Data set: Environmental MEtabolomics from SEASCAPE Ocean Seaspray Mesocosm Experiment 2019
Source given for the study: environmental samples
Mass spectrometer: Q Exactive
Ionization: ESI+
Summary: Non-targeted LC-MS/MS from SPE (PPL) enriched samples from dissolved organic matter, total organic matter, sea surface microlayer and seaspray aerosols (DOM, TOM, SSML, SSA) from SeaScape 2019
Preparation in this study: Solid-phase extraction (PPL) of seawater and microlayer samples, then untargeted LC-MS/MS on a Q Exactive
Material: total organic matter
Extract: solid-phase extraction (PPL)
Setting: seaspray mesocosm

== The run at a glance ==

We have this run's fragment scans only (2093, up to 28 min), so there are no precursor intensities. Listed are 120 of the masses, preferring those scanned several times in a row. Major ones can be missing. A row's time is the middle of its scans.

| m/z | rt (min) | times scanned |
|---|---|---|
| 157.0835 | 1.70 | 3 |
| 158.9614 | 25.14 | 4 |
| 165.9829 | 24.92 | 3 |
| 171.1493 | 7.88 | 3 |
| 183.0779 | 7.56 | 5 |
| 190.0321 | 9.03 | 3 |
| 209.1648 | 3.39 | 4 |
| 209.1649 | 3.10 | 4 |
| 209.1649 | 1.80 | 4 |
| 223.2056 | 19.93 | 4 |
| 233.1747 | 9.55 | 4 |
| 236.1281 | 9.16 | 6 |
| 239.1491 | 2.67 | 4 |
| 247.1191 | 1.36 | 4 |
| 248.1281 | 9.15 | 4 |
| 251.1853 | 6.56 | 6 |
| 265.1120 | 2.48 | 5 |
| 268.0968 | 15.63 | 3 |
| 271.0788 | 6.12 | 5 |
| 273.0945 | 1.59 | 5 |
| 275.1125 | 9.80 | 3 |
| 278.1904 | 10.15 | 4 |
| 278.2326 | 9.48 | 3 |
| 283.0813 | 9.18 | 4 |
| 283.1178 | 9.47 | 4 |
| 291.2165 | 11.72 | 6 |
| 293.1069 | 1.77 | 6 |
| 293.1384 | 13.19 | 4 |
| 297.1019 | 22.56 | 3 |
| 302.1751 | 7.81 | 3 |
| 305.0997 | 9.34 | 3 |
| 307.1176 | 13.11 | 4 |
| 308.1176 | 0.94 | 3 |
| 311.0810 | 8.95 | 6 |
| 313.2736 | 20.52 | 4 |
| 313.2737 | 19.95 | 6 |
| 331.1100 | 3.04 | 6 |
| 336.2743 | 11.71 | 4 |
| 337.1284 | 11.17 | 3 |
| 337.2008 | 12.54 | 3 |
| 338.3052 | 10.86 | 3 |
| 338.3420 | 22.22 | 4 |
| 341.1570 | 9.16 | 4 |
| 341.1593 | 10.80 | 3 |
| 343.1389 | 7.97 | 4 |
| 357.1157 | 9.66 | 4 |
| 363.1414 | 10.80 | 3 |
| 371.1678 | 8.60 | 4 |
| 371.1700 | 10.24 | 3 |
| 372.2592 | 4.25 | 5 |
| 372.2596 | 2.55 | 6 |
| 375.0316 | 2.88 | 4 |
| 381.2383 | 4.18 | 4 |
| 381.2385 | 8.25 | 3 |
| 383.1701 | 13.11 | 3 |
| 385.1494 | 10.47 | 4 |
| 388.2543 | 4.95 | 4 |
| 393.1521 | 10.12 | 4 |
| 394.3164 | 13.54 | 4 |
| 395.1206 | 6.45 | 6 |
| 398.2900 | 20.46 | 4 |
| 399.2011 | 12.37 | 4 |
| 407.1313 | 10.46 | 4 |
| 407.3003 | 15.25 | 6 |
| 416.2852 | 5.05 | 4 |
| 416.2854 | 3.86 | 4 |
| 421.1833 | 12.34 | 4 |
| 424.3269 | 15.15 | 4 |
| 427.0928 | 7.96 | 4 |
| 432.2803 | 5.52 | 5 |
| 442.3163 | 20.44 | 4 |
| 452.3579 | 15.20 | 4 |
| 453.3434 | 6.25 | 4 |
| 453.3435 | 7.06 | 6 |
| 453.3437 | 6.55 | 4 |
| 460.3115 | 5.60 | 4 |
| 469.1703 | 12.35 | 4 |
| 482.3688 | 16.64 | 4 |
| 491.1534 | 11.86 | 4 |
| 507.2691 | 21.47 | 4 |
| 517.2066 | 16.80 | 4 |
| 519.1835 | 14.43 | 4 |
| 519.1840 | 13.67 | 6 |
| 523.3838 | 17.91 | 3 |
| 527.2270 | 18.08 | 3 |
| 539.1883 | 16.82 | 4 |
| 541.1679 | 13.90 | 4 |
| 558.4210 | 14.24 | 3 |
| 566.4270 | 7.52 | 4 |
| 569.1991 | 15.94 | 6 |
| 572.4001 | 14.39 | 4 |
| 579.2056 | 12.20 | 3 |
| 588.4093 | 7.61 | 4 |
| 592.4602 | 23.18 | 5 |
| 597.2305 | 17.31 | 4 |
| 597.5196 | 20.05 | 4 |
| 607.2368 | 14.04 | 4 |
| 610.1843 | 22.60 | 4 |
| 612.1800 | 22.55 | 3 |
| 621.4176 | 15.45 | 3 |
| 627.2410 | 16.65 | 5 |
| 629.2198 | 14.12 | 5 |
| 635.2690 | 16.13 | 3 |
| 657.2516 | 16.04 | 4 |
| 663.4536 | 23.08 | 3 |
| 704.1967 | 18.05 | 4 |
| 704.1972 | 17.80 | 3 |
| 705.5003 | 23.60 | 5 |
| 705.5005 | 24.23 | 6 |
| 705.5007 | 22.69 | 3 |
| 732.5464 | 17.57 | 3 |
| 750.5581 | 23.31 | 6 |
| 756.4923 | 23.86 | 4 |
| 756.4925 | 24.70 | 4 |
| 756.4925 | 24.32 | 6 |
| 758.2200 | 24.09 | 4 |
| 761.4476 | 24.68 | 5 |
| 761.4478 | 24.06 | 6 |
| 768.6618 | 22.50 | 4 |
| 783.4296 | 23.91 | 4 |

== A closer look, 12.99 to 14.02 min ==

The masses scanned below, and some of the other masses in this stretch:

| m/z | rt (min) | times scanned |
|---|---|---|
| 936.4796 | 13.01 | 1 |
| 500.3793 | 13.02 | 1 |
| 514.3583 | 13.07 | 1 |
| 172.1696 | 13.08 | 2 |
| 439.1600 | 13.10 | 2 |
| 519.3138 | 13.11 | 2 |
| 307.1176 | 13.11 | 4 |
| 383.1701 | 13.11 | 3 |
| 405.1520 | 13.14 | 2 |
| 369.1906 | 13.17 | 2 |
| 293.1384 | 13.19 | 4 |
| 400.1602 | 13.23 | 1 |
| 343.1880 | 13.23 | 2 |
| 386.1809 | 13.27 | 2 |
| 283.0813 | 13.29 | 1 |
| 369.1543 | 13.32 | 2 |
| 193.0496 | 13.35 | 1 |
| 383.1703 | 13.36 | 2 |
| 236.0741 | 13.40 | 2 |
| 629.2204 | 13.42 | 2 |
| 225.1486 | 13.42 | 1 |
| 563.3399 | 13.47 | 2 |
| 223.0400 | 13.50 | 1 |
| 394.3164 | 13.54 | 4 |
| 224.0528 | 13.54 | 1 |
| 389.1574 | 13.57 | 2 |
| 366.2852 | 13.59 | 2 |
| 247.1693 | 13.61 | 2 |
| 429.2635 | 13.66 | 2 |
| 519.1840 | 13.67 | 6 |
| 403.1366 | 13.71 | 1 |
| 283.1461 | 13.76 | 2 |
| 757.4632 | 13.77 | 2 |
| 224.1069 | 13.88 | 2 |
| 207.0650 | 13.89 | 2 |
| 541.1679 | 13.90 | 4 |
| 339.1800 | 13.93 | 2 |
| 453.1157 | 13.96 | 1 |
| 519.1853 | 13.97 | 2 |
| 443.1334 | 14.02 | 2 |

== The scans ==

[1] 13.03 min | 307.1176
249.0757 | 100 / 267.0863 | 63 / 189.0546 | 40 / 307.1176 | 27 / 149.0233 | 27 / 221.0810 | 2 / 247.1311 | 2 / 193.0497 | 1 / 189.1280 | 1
Ion formula probably C16H19O6+.
Peak formulas, by exact mass:
  149.0233 C8H5O3+
  189.0546 C11H9O3+
  249.0757 C13H13O5+
  267.0863 C13H15O6+
  307.1176 C16H19O6+ precursor

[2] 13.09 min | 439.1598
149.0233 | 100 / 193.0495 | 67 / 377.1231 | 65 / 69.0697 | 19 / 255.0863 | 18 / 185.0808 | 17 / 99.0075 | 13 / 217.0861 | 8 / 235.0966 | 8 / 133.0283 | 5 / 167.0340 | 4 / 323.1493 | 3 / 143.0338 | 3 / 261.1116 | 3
The ion is C21H27O10+.
Peak formulas, by exact mass:
  69.0697 C5H9+
  99.0075 C4H3O3+
  133.0283 C8H5O2+
  149.0233 C8H5O3+
  167.0340 C8H7O4+
  185.0808 C9H13O4+
  193.0495 C10H9O4+
  217.0861 C13H13O3+
  235.0966 C13H15O4+
  255.0863 C12H15O6+
  377.1231 C19H21O8+

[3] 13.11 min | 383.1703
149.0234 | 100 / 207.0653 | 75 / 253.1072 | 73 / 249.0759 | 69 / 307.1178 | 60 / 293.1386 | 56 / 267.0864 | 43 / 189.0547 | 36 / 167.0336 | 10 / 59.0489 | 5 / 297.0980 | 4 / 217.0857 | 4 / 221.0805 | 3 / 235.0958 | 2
C19H27O8+; most likely C19H26O8 as [M+H]+. No structure assigned. Likely class: Benzene and substituted derivatives.
Peak formulas, by exact mass:
  59.0489 C3H7O+
  149.0234 C8H5O3+
  167.0336 C8H7O4+
  189.0547 C11H9O3+
  207.0653 C11H11O4+
  249.0759 C13H13O5+
  253.1072 C13H17O5+
  267.0864 C13H15O6+
  293.1386 C16H21O5+
  307.1178 C16H19O6+

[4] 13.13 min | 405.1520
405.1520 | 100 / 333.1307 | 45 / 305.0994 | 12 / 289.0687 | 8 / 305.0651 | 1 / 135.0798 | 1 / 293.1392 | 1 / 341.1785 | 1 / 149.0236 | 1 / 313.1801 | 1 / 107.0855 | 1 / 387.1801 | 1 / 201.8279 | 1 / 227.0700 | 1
Elutes with scan 3, and together they fit one molecule, C19H26O8, as [M+H]+ there and [M+Na]+ here. So this ion is probably C19H26NaO8+.
Peak formulas, by exact mass:
  289.0687 C13H14NaO6+
  305.0994 C14H18NaO6+
  333.1307 C16H22NaO6+
  405.1520 C19H26NaO8+ precursor

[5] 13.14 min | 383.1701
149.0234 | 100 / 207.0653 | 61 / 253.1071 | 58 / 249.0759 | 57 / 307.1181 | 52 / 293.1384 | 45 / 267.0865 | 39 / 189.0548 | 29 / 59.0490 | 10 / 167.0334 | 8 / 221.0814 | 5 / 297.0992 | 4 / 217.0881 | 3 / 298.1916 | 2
C19H27O8+; most likely C19H26O8 as [M+H]+. No structure assigned. Likely class: Benzene and substituted derivatives.
Peak formulas, by exact mass:
  59.0490 C3H7O+
  149.0234 C8H5O3+
  167.0334 C8H7O4+
  189.0548 C11H9O3+
  207.0653 C11H11O4+
  221.0814 C12H13O4+
  249.0759 C13H13O5+
  253.1071 C13H17O5+
  267.0865 C13H15O6+
  293.1384 C16H21O5+
  307.1181 C16H19O6+

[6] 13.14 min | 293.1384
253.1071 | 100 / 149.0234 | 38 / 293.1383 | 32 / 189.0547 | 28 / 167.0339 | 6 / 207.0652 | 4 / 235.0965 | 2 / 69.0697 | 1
Ion formula probably C16H21O5+.
Peak formulas, by exact mass:
  149.0234 C8H5O3+
  167.0339 C8H7O4+
  189.0547 C11H9O3+
  253.1071 C13H17O5+
  293.1383 C16H21O5+ precursor

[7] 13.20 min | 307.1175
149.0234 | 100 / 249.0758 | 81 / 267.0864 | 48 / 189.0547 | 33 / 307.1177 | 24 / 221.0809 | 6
Ion formula probably C16H19O6+.
Peak formulas, by exact mass:
  149.0234 C8H5O3+
  189.0547 C11H9O3+
  221.0809 C12H13O4+
  249.0758 C13H13O5+
  267.0864 C13H15O6+
  307.1177 C16H19O6+ precursor

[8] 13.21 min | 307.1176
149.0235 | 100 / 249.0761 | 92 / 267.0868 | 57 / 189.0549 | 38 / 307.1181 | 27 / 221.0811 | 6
Ion formula probably C16H19O6+.
Peak formulas, by exact mass:
  149.0235 C8H5O3+
  189.0549 C11H9O3+
  221.0811 C12H13O4+
  249.0761 C13H13O5+
  267.0868 C13H15O6+
  307.1181 C16H19O6+ precursor

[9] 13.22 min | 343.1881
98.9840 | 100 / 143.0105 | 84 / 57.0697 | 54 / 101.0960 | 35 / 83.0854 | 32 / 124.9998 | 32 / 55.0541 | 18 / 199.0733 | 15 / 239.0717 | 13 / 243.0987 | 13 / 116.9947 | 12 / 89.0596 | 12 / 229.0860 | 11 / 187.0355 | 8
C14H32O7P+; most likely C14H31O7P as [M+H]+. No structure assigned. Likely class: Organic phosphoric acids and derivatives.
Peak formulas, by exact mass:
  55.0541 C4H7+
  57.0697 C4H9+
  83.0854 C6H11+
  89.0596 C4H9O2+
  98.9840 H4O4P+
  101.0960 C6H13O+
  124.9998 C2H6O4P+
  143.0105 C2H8O5P+
  187.0355 C4H12O6P+
  199.0733 C6H16O5P+
  243.0987 C8H20O6P+

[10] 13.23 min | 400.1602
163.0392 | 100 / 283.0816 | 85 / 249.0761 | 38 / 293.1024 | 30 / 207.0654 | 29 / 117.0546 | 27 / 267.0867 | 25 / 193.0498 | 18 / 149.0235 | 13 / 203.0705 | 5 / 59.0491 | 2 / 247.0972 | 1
C18H26NO9+; most likely C18H22O9 as [M+NH4]+. No structure assigned.
Peak formulas, by exact mass:
  117.0546 C5H9O3+
  149.0235 C8H5O3+
  163.0392 C9H7O3+
  193.0498 C10H9O4+
  203.0705 C12H11O3+
  207.0654 C11H11O4+
  249.0761 C13H13O5+
  267.0867 C13H15O6+
  283.0816 C13H15O7+
  293.1024 C15H17O6+

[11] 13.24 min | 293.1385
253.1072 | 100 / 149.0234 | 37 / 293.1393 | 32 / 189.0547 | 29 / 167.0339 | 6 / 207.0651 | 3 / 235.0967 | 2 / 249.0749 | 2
Ion formula probably C16H21O5+.
Peak formulas, by exact mass:
  149.0234 C8H5O3+
  167.0339 C8H7O4+
  189.0547 C11H9O3+
  253.1072 C13H17O5+
  293.1393 C16H21O5+ precursor

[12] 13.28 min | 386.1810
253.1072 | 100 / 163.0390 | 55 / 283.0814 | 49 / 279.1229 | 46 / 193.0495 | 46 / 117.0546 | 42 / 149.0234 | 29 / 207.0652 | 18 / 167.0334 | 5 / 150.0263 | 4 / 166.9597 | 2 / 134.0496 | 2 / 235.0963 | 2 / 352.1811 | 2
C18H28NO8+; most likely C18H24O8 as [M+NH4]+. No structure assigned. Likely class: Benzene and substituted derivatives.
Peak formulas, by exact mass:
  117.0546 C5H9O3+
  149.0234 C8H5O3+
  163.0390 C9H7O3+
  167.0334 C8H7O4+
  193.0495 C10H9O4+
  207.0652 C11H11O4+
  253.1072 C13H17O5+
  279.1229 C15H19O5+
  283.0814 C13H15O7+

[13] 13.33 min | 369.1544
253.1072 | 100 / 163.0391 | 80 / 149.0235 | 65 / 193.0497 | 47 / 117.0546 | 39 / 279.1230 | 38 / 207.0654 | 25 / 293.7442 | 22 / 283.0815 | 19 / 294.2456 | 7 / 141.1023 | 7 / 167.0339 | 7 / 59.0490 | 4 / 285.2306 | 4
Comes out with scan 12, and the two masses fit one molecule, C18H24O8, as [M+NH4]+ there and [M+H]+ here. So this ion is probably C18H25O8+.
Peak formulas, by exact mass:
  117.0546 C5H9O3+
  149.0235 C8H5O3+
  163.0391 C9H7O3+
  167.0339 C8H7O4+
  193.0497 C10H9O4+
  207.0654 C11H11O4+
  253.1072 C13H17O5+
  279.1230 C15H19O5+
  283.0815 C13H15O7+

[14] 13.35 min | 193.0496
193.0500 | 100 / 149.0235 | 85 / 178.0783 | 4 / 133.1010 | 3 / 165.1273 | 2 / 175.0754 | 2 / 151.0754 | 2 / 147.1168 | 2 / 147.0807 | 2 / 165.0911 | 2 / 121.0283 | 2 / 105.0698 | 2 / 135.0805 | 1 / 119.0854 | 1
The ion is C10H9O4+.
Peak formulas, by exact mass:
  149.0235 C8H5O3+
  193.0500 C10H9O4+ precursor
Possible structures (probability):
  4-[(2-hydroxyethoxy)carbonyl]benzoic acid, O=C(O)c1ccc(C(=O)OCCO)cc1 as [M+H-H2O]+ 0.14
  3,4-dihydro-2,5-benzodioxocine-1,6-dione, O=C1OCCOC(=O)c2ccccc21 as [M+H]+ 0.09
  3,6-dioxabicyclo[6.3.1]dodeca-1(12),8,10-triene-2,7-dione, O=C1OCCOC(=O)c2cccc1c2 as [M+H]+ 0.07
  3,6-dioxabicyclo[6.2.2]dodeca-1(10),8,11-triene-2,7-dione, O=C1OCCOC(=O)c2ccc1cc2 as [M+H]+ 0.05
  not listed 0.65

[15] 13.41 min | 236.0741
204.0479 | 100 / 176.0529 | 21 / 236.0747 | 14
C12H14NO2S+; most likely C12H13NO2S as [M+H]+. No structure assigned.
Peak formulas, by exact mass:
  176.0529 C10H10NS+
  204.0479 C11H10NOS+
  236.0747 C12H14NO2S+ precursor

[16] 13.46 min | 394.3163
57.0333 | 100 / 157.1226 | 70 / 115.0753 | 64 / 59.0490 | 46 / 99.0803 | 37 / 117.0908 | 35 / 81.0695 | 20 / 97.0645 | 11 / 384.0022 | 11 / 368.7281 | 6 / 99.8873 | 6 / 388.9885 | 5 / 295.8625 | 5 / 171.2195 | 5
C20H44NO6+; most likely C20H40O6 as [M+NH4]+. No structure assigned. Likely class: Organooxygen compounds.
Peak formulas, by exact mass:
  57.0333 C3H5O+
  59.0490 C3H7O+
  81.0695 C6H9+
  97.0645 C6H9O+
  99.0803 C6H11O+
  115.0753 C6H11O2+
  117.0908 C6H13O2+
  157.1226 C9H17O2+
Possible structures for C20H40O6 [M+NH4]+ (probability):
  C=CCOCC(C)OCC(C)OCC(C)OCC(C)OCC(C)OCC (in silico) 0.08
  C=CCOC(C)COC(C)COC(C)COC(C)COC(C)COCC (in silico) 0.04
  not listed 0.88

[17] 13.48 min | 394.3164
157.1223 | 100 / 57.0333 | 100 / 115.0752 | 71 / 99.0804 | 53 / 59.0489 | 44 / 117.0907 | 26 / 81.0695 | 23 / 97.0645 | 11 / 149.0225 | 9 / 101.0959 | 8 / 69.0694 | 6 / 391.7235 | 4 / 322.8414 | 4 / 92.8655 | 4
C20H44NO6+; most likely C20H40O6 as [M+NH4]+. No structure assigned. Likely class: Organooxygen compounds.
Peak formulas, by exact mass:
  57.0333 C3H5O+
  59.0489 C3H7O+
  69.0694 C5H9+
  81.0695 C6H9+
  97.0645 C6H9O+
  99.0804 C6H11O+
  101.0959 C6H13O+
  115.0752 C6H11O2+
  117.0907 C6H13O2+
  157.1223 C9H17O2+
Possible structures for C20H40O6 [M+NH4]+ (probability):
  C=CCOCC(C)OCC(C)OCC(C)OCC(C)OCC(C)OCC (in silico) 0.08
  C=CCOC(C)COC(C)COC(C)COC(C)COC(C)COCC (in silico) 0.04
  not listed 0.88

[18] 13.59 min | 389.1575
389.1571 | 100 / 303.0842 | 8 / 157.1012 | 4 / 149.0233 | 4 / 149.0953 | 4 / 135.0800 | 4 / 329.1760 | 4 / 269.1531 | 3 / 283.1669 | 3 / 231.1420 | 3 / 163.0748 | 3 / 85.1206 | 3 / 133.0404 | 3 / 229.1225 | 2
Ion formula probably C19H26NaO7+. A better scan would help confirm this.
Peak formulas, by exact mass:
  135.0800 C9H11O+
  149.0233 C8H5O3+
  149.0953 C10H13O+
  157.1012 C12H13+
  163.0748 C10H11O2+
  229.1225 C15H17O2+
  269.1531 C18H21O2+
  283.1669 C17H24NaO2+
  303.0842 C14H16NaO6+
  389.1571 C19H26NaO7+ precursor
Possible structures for C19H26O7 [M+Na]+ (probability):
  Scirpenol 3,15-diacetate, CC(=O)OCC12CCC(C)=CC1OC1C(OC(C)=O)C(O)C2(C)C12CO2 0.12
  Diacetoxyscirpenol, CC(=O)OCC12CCC(C)=CC1OC1C(O)C(OC(C)=O)C2(C)C12CO2 0.05
  not listed 0.83

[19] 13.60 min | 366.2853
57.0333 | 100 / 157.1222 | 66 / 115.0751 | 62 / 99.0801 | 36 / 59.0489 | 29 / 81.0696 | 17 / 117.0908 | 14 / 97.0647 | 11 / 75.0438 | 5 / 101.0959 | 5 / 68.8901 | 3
C18H40NO6+; most likely C18H36O6 as [M+NH4]+. No structure assigned.
Peak formulas, by exact mass:
  57.0333 C3H5O+
  59.0489 C3H7O+
  75.0438 C3H7O2+
  81.0696 C6H9+
  97.0647 C6H9O+
  99.0801 C6H11O+
  101.0959 C6H13O+
  115.0751 C6H11O2+
  117.0908 C6H13O2+
  157.1222 C9H17O2+
Possible structures for C18H36O6 [M+NH4]+ (probability):
  C=CCOCC(C)OCC(C)OCC(C)OCC(C)OCC(C)O 0.38
  C=CCOC(C)COC(C)COC(C)COC(C)COC(C)CO 0.17
  CC1COC(C)COC(C)COC(C)COC(C)COC(C)CO1 0.16
  not listed 0.29

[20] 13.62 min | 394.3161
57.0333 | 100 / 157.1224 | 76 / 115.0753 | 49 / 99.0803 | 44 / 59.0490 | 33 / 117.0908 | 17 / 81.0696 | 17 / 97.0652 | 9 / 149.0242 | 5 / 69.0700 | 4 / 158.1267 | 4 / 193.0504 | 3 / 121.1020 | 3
C20H44NO6+; most likely C20H40O6 as [M+NH4]+. No structure assigned. Likely class: Organooxygen compounds.
Peak formulas, by exact mass:
  57.0333 C3H5O+
  59.0490 C3H7O+
  69.0700 C5H9+
  81.0696 C6H9+
  97.0652 C6H9O+
  99.0803 C6H11O+
  115.0753 C6H11O2+
  117.0908 C6H13O2+
  157.1224 C9H17O2+
Possible structures for C20H40O6 [M+NH4]+ (probability):
  C=CCOCC(C)OCC(C)OCC(C)OCC(C)OCC(C)OCC (in silico) 0.08
  C=CCOC(C)COC(C)COC(C)COC(C)COC(C)COCC (in silico) 0.04
  not listed 0.88

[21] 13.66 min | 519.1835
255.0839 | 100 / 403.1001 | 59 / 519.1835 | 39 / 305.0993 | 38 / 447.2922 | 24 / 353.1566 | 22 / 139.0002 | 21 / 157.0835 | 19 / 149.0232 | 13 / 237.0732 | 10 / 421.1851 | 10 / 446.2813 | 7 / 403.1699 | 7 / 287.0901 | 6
C24H32NaO11+; most likely C24H32O11 as [M+Na]+. No structure assigned. Likely class: Carboxylic acids and derivatives.
Peak formulas, by exact mass:
  139.0002 C4H4NaO4+
  149.0232 C8H5O3+
  157.0835 C6H14NaO3+
  237.0732 C10H14NaO5+
  255.0839 C10H16NaO6+
  305.0993 C14H18NaO6+
  353.1566 C16H26NaO7+
  403.1001 C18H20NaO9+
  421.1851 C22H29O8+
  519.1835 C24H32NaO11+ precursor

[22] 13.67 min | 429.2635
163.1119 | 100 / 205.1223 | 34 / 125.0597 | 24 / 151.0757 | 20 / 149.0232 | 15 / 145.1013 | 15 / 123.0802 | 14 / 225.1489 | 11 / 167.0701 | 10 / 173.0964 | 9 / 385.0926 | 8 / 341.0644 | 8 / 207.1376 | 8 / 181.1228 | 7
Ion formula probably C26H37O5+.
Peak formulas, by exact mass:
  123.0802 C8H11O+
  125.0597 C7H9O2+
  145.1013 C11H13+
  149.0232 C8H5O3+
  151.0757 C9H11O2+
  163.1119 C11H15O+
  167.0701 C9H11O3+
  173.0964 C12H13O+
  181.1228 C11H17O2+
  205.1223 C13H17O2+
  207.1376 C13H19O2+
  225.1489 C13H21O3+

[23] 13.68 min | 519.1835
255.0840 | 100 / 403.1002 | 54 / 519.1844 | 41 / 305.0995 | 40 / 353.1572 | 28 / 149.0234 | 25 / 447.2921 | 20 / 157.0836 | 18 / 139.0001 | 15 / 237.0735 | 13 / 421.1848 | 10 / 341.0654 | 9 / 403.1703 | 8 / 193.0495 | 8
C24H32NaO11+; most likely C24H32O11 as [M+Na]+. No structure assigned. Likely class: Carboxylic acids and derivatives.
Peak formulas, by exact mass:
  139.0001 C4H4NaO4+
  149.0234 C8H5O3+
  157.0836 C6H14NaO3+
  193.0495 C10H9O4+
  237.0735 C10H14NaO5+
  255.0840 C10H16NaO6+
  305.0995 C14H18NaO6+
  353.1572 C16H26NaO7+
  403.1002 C18H20NaO9+
  421.1848 C22H29O8+
  519.1844 C24H32NaO11+ precursor

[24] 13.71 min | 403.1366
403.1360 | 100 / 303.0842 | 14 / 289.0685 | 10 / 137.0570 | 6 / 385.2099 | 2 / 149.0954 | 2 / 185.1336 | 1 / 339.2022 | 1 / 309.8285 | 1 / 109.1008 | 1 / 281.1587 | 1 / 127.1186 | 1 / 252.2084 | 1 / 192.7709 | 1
The ion is C19H24NaO8+. A better scan would help confirm this.
Peak formulas, by exact mass:
  109.1008 C8H13+
  137.0570 C6H10NaO2+
  149.0954 C10H13O+
  289.0685 C13H14NaO6+
  303.0842 C14H16NaO6+
  403.1360 C19H24NaO8+ precursor

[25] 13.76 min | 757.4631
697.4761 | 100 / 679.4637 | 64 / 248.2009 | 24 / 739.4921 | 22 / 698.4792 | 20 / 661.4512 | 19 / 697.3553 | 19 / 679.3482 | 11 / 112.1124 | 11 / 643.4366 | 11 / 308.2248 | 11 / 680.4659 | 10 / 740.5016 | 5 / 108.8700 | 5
Ion formula probably C42H65N2O10+. A better scan would help confirm this.

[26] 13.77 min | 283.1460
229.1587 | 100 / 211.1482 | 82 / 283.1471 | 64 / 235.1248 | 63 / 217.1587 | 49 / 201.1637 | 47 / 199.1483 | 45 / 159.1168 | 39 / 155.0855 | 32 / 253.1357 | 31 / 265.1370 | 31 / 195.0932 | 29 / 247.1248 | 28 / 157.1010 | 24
Ion formula probably C16H24ClO2+.
Peak formulas, by exact mass:
  155.0855 C12H11+
  159.1168 C12H15+
  195.0932 C12H16Cl+
  199.1483 C15H19+
  201.1637 C15H21+
  211.1482 C16H19+
  217.1587 C15H21O+
  229.1587 C16H21O+
  235.1248 C15H20Cl+
  247.1248 C16H20Cl+
  253.1357 C15H22ClO+
  283.1471 C16H24ClO2+ precursor

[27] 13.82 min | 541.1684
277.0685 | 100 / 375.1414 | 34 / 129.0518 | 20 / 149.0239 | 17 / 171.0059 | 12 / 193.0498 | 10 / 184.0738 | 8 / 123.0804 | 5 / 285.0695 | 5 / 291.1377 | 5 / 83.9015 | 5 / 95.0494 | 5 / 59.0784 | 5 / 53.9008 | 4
C26H30NaO11+; most likely C26H30O11 as [M+Na]+. No structure assigned.
Peak formulas, by exact mass:
  95.0494 C6H7O+
  123.0804 C8H11O+
  129.0518 C4H10NaO3+
  149.0239 C8H5O3+
  193.0498 C10H9O4+
  277.0685 C12H14NaO6+
  291.1377 C20H19O2+
  375.1414 C18H24NaO7+

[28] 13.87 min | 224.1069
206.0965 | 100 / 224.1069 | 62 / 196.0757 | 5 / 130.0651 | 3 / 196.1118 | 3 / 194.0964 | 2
The ion is C15H14NO+.
Peak formulas, by exact mass:
  196.0757 C13H10NO+
  206.0965 C15H12N+
  224.1069 C15H14NO+ precursor

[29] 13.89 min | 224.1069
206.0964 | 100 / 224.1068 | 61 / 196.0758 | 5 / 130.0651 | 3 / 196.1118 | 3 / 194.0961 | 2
The ion is C15H14NO+.
Peak formulas, by exact mass:
  196.0758 C13H10NO+
  206.0964 C15H12N+
  224.1068 C15H14NO+ precursor

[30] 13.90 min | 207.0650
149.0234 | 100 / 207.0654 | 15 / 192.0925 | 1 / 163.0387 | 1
The ion is C11H11O4+.
Peak formulas, by exact mass:
  149.0234 C8H5O3+
  207.0654 C11H11O4+ precursor

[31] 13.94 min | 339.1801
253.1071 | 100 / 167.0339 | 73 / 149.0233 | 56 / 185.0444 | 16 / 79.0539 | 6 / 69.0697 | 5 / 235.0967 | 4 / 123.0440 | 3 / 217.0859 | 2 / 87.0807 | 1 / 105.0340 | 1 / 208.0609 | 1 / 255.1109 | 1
The ion is C18H27O6+. Likely class: Benzene and substituted derivatives.
Peak formulas, by exact mass:
  69.0697 C5H9+
  79.0539 C6H7+
  149.0233 C8H5O3+
  167.0339 C8H7O4+
  185.0444 C8H9O5+
  253.1071 C13H17O5+

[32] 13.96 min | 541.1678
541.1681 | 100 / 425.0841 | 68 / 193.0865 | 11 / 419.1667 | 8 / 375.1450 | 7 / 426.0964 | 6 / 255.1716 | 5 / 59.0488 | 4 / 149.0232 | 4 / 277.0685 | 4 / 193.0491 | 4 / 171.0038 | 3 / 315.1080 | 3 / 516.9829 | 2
C26H30NaO11+; most likely C26H30O11 as [M+Na]+. No structure assigned. Likely class: Carboxylic acids and derivatives.
Peak formulas, by exact mass:
  59.0488 C3H7O+
  149.0232 C8H5O3+
  193.0491 C10H9O4+
  193.0865 C11H13O3+
  255.1716 C16H24NaO+
  277.0685 C12H14NaO6+
  425.0841 C20H18NaO9+
  541.1681 C26H30NaO11+ precursor

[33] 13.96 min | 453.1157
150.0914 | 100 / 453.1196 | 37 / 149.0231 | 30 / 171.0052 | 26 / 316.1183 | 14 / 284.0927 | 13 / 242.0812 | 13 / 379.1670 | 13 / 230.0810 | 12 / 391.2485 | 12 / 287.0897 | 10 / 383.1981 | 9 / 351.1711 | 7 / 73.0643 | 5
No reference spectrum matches. Formula: undetermined. Low-mass fragments fit 150.0914 C9H12NO+, 73.0643 C4H9O+.

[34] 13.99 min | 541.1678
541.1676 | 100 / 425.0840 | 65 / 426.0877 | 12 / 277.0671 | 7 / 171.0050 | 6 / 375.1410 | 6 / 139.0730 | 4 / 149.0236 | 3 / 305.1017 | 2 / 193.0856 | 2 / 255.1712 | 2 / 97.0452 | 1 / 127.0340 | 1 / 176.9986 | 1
C26H30NaO11+; most likely C26H30O11 as [M+Na]+. No structure assigned. Likely class: Carboxylic acids and derivatives.
Peak formulas, by exact mass:
  139.0730 C6H12NaO2+
  149.0236 C8H5O3+
  375.1410 C18H24NaO7+
  425.0840 C20H18NaO9+
  541.1676 C26H30NaO11+ precursor

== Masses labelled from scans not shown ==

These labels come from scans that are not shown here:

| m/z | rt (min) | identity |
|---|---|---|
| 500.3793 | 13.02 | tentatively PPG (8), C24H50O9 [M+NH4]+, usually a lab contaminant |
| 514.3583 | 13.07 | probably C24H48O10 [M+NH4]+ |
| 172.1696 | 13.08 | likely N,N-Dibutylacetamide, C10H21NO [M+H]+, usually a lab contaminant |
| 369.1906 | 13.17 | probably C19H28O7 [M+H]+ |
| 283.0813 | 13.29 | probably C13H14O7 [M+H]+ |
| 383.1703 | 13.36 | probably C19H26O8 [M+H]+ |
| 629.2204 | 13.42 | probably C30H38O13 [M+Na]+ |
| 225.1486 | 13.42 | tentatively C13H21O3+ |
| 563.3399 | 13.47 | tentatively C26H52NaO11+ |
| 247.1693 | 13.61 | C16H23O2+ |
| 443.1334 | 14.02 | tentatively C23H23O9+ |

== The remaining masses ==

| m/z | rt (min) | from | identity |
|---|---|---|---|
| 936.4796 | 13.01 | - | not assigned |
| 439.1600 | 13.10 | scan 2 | C21H27O10+ |
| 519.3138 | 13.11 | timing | probably [M+Na]+ of the molecule that gives 514.3583 (C24H48O10) |
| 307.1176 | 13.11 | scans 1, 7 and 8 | tentatively C16H19O6+ |
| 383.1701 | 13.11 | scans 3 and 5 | probably C19H26O8 [M+H]+ |
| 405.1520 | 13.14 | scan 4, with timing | probably [M+Na]+ of the molecule that gives 383.1701 (C19H26O8) |
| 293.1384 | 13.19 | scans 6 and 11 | tentatively C16H21O5+ |
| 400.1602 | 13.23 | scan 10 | probably C18H22O9 [M+NH4]+ |
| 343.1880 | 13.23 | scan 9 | probably C14H31O7P [M+H]+ |
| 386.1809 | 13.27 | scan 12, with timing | probably [M+NH4]+ of the molecule that gives 369.1543 (C18H24O8) |
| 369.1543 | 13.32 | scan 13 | probably C18H24O8 [M+H]+ |
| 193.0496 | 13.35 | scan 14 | C10H9O4+ |
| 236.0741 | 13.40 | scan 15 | probably C12H13NO2S [M+H]+ |
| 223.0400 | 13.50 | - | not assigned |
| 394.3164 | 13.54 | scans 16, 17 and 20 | probably C20H40O6 [M+NH4]+ |
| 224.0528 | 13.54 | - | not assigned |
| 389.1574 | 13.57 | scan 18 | tentatively C19H26NaO7+ |
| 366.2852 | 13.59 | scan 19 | probably C18H36O6 [M+NH4]+ |
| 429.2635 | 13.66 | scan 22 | tentatively C26H37O5+ |
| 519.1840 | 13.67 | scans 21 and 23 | probably C24H32O11 [M+Na]+ |
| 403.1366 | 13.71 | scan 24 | probably C19H24NaO8+ |
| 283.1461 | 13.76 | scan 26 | tentatively C16H24ClO2+ |
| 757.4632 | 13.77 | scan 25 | tentatively C42H65N2O10+ |
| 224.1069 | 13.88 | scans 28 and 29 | C15H14NO+ |
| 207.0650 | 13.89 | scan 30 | C11H11O4+ |
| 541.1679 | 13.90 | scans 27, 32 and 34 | probably C26H30O11 [M+Na]+ |
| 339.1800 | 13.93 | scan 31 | C18H27O6+ |
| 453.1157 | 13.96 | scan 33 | not assigned |
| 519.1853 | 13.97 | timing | probably [M+H]+ of the molecule that gives 541.1679 (C26H30O11) |

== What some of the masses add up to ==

- At 13.07 min, 2 masses probably come from one molecule, C24H48O10: 514.3583 [M+NH4]+ and 519.3138 [M+Na]+.
- At 13.11 min, 2 masses probably come from one molecule, C19H26O8: 383.1701 [M+H]+ and 405.1520 [M+Na]+.
- At 13.32 min, 2 masses probably come from one molecule, C18H24O8: 369.1543 [M+H]+ and 386.1809 [M+NH4]+.
- At 13.90 min, 2 masses probably come from one molecule, C26H30O11: 541.1679 [M+Na]+ and 519.1853 [M+H]+.